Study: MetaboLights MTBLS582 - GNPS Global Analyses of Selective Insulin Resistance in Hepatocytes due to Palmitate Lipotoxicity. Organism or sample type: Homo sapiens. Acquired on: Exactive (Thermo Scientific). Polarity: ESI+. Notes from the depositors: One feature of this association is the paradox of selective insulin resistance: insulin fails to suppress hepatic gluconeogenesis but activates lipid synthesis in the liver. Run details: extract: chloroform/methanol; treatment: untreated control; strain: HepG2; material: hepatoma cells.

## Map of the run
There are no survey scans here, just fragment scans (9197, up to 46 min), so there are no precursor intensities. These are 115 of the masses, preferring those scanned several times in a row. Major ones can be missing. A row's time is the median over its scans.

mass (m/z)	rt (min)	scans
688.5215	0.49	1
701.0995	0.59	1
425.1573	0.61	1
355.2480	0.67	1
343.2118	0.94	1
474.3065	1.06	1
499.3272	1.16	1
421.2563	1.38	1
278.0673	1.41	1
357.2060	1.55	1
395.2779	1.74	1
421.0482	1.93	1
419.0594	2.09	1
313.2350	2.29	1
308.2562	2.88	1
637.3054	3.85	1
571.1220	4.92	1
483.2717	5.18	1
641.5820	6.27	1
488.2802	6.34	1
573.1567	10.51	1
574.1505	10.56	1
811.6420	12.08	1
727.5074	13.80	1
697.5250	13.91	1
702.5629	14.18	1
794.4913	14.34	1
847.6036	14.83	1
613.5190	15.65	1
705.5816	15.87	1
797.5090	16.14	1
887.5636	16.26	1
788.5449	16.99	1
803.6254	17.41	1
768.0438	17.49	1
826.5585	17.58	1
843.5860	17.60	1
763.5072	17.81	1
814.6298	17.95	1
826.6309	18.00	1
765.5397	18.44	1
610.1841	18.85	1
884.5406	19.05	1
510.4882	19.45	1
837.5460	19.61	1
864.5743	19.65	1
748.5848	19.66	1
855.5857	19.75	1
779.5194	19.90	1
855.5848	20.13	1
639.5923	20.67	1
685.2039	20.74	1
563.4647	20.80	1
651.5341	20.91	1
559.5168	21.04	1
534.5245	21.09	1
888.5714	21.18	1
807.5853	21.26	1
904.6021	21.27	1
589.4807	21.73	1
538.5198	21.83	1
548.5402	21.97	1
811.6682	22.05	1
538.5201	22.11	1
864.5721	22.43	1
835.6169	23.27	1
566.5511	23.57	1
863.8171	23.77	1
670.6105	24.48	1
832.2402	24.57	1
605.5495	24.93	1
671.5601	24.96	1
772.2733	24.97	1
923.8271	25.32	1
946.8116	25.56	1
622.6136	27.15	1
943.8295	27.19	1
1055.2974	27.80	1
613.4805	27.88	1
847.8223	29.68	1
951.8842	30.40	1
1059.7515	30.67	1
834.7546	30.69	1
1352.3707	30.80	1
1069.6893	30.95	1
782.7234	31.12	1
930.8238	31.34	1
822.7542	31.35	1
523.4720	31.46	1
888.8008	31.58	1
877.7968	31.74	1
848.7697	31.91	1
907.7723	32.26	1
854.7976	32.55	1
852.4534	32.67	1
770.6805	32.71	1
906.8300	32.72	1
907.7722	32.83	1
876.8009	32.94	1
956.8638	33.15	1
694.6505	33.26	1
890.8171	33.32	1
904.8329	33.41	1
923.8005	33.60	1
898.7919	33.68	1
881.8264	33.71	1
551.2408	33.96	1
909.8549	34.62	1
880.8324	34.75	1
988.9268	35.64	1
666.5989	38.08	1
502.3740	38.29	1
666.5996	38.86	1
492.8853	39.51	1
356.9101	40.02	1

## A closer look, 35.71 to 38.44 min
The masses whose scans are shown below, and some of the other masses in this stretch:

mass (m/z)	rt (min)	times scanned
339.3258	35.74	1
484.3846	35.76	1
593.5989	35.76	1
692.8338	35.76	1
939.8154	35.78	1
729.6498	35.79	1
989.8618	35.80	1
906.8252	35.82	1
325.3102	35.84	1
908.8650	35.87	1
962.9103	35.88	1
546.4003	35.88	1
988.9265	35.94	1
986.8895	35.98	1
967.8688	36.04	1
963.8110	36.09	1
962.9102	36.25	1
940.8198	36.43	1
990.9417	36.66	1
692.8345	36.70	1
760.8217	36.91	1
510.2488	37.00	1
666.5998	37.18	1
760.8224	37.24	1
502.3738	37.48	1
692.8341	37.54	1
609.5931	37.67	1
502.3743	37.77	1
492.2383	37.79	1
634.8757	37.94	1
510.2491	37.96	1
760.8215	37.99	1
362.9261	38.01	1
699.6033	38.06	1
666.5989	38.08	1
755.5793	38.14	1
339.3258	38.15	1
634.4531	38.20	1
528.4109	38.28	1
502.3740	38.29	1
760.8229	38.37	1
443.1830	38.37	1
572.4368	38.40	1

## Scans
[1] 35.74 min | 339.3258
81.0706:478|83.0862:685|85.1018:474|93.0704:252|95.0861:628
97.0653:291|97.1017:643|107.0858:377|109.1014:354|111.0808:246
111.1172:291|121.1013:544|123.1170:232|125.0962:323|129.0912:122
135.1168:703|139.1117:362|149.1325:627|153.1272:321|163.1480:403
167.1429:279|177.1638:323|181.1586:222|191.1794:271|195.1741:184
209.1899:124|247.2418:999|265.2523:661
Fragments: 149.1325 C11H17+, 135.1168 C10H15+, 121.1013 C9H13+, 97.1017 C7H13+, 95.0861 C7H11+, 83.0862 C6H11+. Ion formula C22H43O2+; adduct and structure open. Class: Fatty Acyls.

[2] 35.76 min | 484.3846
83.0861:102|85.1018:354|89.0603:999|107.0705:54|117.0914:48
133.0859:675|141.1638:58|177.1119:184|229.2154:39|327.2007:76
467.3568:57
Assigned ions: 177.1119 C8H17O4+, 141.1638 C10H21+, 133.0859 C6H13O3+, 89.0603 C4H9O2+, 85.1018 C6H13+, 83.0861 C6H11+. Tentatively CCCCCCCCCCOCCOCCOCCOCCOCCOCCOCCO or a related isomer (C24H50O8, [M+NH4]+). Class: Organooxygen compounds.

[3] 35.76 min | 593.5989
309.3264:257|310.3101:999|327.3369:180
Ion formula C38H77N2O2+; adduct and structure open.

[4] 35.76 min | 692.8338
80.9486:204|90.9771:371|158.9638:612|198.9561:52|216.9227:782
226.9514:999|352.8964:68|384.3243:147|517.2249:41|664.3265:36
Likely inorganic or metal-containing ion.

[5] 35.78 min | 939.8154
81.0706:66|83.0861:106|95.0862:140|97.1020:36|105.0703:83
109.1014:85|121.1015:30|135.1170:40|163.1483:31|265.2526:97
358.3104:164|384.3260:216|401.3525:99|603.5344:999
Low-mass fragments fit 109.1014 C8H13+, 105.0703 C8H9+, 95.0862 C7H11+, 83.0861 C6H11+, 81.0706 C6H9+.

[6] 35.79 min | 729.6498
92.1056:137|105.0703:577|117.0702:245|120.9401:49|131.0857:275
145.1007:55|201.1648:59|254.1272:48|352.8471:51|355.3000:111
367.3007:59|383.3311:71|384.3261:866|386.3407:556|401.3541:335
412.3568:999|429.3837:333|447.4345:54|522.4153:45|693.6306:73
Low-mass fragments fit 131.0857 C10H11+, 117.0702 C9H9+, 105.0703 C8H9+. Tentative formulas, best first: C46H85N2O4+ 0.38.

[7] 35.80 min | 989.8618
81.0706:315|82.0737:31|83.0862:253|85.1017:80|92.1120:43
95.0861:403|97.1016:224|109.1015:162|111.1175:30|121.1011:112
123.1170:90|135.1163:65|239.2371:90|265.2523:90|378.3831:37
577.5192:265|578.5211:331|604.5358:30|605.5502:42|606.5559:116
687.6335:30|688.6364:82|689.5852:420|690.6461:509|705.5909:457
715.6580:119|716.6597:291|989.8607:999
Low-mass fragments fit 109.1015 C8H13+, 97.1016 C7H13+, 95.0861 C7H11+, 83.0862 C6H11+, 81.0706 C6H9+.

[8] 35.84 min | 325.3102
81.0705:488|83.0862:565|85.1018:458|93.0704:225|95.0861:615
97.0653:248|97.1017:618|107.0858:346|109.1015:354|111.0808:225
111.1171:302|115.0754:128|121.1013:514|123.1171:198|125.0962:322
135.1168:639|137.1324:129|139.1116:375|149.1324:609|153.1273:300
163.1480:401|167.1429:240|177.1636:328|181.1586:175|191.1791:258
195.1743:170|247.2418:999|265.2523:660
Low-mass fragments fit 121.1013 C9H13+, 97.1017 C7H13+, 95.0861 C7H11+, 83.0862 C6H11+, 81.0705 C6H9+.

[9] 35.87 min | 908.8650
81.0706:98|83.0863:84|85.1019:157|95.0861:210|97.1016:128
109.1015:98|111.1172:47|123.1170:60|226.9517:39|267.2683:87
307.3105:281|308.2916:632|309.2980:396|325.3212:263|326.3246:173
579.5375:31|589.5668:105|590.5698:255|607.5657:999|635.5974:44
Fragments: 95.0861 C7H11+, 85.1019 C6H13+. [M+NH4]+ of TG 54:0, C57H110O6 (rule-based lipid annotation).

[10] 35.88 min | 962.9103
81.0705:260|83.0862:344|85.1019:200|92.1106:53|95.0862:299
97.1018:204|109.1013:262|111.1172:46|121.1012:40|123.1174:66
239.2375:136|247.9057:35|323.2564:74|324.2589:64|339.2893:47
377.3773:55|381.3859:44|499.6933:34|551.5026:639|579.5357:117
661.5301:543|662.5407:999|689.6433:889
Lipid: TG 58:1 (C61H116O6, [M+NH4]+).

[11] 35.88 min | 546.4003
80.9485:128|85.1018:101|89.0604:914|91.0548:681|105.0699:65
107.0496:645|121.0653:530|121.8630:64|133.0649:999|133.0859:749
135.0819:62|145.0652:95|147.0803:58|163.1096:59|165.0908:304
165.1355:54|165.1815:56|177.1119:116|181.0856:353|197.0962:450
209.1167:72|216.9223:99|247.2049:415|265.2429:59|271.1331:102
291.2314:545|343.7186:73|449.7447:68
Assigned ions: 133.0649 C9H9O+, 91.0548 C7H7+. Likely formula C29H52O8 ([M+NH4]+, ion C29H56NO8+). Class: Phenol ethers.
Candidates for C29H52O8 [M+NH4]+, with the chance of each:
  CCCCCCCCCc1ccc(OCCOCCOCCOCCOCCOCCOCCO)cc1 (45%)
  CCCCCCCCCc1ccccc1OCCOCCOCCOCCOCCOCCOCCO (21%)
  not listed (34%)

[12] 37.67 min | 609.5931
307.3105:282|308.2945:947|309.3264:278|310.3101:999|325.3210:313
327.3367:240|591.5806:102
Ion formula C38H77N2O3+; adduct and structure open.

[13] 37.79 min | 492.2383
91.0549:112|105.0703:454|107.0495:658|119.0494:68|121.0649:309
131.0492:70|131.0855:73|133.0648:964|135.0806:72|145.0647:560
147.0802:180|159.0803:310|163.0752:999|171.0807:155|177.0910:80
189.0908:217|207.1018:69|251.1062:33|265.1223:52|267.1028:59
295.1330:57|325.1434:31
Assigned ions: 163.0752 C10H11O2+, 133.0648 C9H9O+. Likely formula C29H30O6 ([M+NH4]+, ion C29H34NO6+). Class: Benzene and substituted derivatives.
Candidates for C29H30O6 [M+NH4]+, with the chance of each:
  c1ccc(OCC2CO2)c(Cc2cccc(Cc3ccccc3OCC3CO3)c2OCC2CO2)c1 (9%)
  CC(c1ccc(OCC2CO2)cc1)(c1ccc(OCC2CO2)cc1)c1ccc(OCC2CO2)cc1 (6%)
  c1cc(OCC2CO2)ccc1Cc1ccc(Cc2ccc(OCC3CO3)cc2)c(OCC2CO2)c1 (4%)
  not listed (81%)

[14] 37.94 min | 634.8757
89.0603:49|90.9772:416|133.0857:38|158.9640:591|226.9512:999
Likely salt cluster ion.

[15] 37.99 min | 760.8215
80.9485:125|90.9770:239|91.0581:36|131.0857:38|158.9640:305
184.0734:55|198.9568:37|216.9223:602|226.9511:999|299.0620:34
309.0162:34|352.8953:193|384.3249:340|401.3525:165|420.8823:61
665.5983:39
Likely salt cluster ion: C10H10O20ClNa12+.

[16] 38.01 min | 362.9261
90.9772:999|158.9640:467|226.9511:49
Likely salt cluster ion.

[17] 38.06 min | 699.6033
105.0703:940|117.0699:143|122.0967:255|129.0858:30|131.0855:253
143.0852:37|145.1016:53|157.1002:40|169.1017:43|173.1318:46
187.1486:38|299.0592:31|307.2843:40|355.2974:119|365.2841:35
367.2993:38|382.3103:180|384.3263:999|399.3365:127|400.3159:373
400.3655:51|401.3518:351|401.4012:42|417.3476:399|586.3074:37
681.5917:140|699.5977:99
Ion formula probably C44H79N2O4+.
Candidates for C44H78N2O4 [M+H]+, with the chance of each:
  CCCCCCC(O)CC=CCCCCCCCC(=O)NCc1cccc(CNC(=O)CCCCCCCCCCC(O)CCCCCC)c1 (in silico) (15%)
  not listed (85%)

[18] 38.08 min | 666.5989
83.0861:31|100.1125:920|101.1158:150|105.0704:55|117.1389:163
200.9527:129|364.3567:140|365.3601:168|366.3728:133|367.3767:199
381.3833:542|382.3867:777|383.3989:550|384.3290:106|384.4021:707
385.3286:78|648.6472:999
Low-mass fragments fit 117.1389 C6H17N2+, 105.0704 C8H9+, 100.1125 C6H14N+.

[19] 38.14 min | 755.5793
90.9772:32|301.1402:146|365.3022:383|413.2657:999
Tentative formulas, best first: C42H79N2O9+ 0.12.

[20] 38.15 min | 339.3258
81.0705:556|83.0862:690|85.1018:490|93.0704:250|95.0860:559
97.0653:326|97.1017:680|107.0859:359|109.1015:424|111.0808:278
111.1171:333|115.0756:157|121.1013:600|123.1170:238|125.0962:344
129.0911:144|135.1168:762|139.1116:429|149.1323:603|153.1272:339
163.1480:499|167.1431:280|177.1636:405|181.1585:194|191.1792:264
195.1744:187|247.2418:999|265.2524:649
Fragment formulas: 135.1168 C10H15+, 97.1017 C7H13+, 83.0862 C6H11+. Ion formula C22H43O2+; adduct and structure open. Class: Fatty Acyls.

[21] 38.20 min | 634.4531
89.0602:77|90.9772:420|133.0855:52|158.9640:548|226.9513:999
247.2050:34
Assigned product ions: 133.0855 C6H13O3+, 89.0602 C4H9O2+. Ion formula C33H64NO10+; adduct and structure open. Much of the strong signal is not assigned to this ion.

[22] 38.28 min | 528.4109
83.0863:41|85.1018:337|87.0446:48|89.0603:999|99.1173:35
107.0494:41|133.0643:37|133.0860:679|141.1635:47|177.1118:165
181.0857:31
Assigned ions: 133.0860 C6H13O3+, 89.0603 C4H9O2+, 85.1018 C6H13+. Tentatively CCCCCCCCCCOCCOCCOCCOCCOCCOCCOCCOCCO or a related isomer (C26H54O9, [M+NH4]+). Class: Organooxygen compounds.
Candidates for C26H54O9 [M+NH4]+, with the chance of each:
  CCCCCCCCCCOCCOCCOCCOCCOCCOCCOCCOCCO (47%)
  CC(C)CCCCCCCOCCOCCOCCOCCOCCOCCOCCOCCO (8%)
  CCCCCC(CCC)COCCOCCOCCOCCOCCOCCOCCOCCO (4%)
  not listed (41%)

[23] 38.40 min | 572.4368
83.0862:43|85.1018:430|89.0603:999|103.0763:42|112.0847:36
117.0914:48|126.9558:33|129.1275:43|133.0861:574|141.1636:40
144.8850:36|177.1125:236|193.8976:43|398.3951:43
Assigned ions: 177.1125 C8H17O4+, 133.0861 C6H13O3+, 117.0914 C6H13O2+, 89.0603 C4H9O2+, 85.1018 C6H13+, 83.0862 C6H11+. Tentatively CCCCCCCCCCOCCOCCOCCOCCOCCOCCOCCOCCOCCO or a related isomer (C28H58O10, [M+NH4]+). Class: Organooxygen compounds.
Candidates for C28H58O10 [M+NH4]+, with the chance of each:
  CCCCCCCCCCOCCOCCOCCOCCOCCOCCOCCOCCOCCO (31%)
  CC(C)CCCCCCCOCCOCCOCCOCCOCCOCCOCCOCCOCCO (4%)
  not listed (65%)

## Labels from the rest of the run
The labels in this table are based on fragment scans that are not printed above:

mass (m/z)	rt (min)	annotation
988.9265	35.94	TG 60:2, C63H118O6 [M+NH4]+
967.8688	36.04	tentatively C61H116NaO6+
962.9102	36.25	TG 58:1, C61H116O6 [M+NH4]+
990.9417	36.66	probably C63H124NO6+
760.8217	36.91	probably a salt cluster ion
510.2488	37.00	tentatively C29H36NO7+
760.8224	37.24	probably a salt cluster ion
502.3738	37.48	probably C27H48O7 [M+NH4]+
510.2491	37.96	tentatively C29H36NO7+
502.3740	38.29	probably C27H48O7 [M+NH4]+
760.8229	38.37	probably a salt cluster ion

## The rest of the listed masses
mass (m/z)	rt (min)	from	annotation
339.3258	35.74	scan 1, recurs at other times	C22H43O2+ (perhaps background, or a peak's tail)
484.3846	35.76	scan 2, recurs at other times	tentatively CCCCCCCCCCOCCOCCOCCOCCOCCOCCOCCO or an isomer, C24H50O8 [M+NH4]+, usually a lab contaminant (perhaps background, or a peak's tail)
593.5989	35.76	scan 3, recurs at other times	probably C38H77N2O2+ (perhaps background, or a peak's tail)
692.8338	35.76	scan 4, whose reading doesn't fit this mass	no label
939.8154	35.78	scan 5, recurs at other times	no label (perhaps background, or a peak's tail)
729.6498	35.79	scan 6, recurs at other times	no label (perhaps background, or a peak's tail)
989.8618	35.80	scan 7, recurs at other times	no label (perhaps background, or a peak's tail)
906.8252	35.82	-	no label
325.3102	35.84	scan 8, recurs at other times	no label (perhaps background, or a peak's tail)
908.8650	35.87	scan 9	TG 54:0, C57H110O6 [M+NH4]+
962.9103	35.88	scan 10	TG 58:1, C61H116O6 [M+NH4]+
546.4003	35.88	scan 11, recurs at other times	probably C29H52O8 [M+NH4]+ (perhaps background, or a peak's tail)
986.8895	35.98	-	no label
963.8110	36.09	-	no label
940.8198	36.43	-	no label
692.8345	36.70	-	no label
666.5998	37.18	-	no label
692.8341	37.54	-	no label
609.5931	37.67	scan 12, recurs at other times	probably C38H77N2O3+ (perhaps background, or a peak's tail)
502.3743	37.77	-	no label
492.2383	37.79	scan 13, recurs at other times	probably C29H30O6 [M+NH4]+ (perhaps background, or a peak's tail)
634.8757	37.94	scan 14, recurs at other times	probably a salt cluster ion (perhaps background, or a peak's tail)
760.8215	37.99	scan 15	probably a salt cluster ion
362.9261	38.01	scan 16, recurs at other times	probably a salt cluster ion (perhaps background, or a peak's tail)
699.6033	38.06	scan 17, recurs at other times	tentatively C44H79N2O4+ (perhaps background, or a peak's tail)
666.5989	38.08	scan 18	no label
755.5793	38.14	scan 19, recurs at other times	no label (perhaps background, or a peak's tail)
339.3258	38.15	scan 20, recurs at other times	C22H43O2+ (perhaps background, or a peak's tail)
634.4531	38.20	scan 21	probably C33H64NO10+ (the spectrum may be mixed)
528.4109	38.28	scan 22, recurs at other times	tentatively CCCCCCCCCCOCCOCCOCCOCCOCCOCCOCCOCCO or an isomer, C26H54O9 [M+NH4]+, usually a lab contaminant (perhaps background, or a peak's tail)
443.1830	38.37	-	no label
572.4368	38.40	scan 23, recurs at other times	tentatively CCCCCCCCCCOCCOCCOCCOCCOCCOCCOCCOCCOCCO or an isomer, C28H58O10 [M+NH4]+, usually a lab contaminant (perhaps background, or a peak's tail)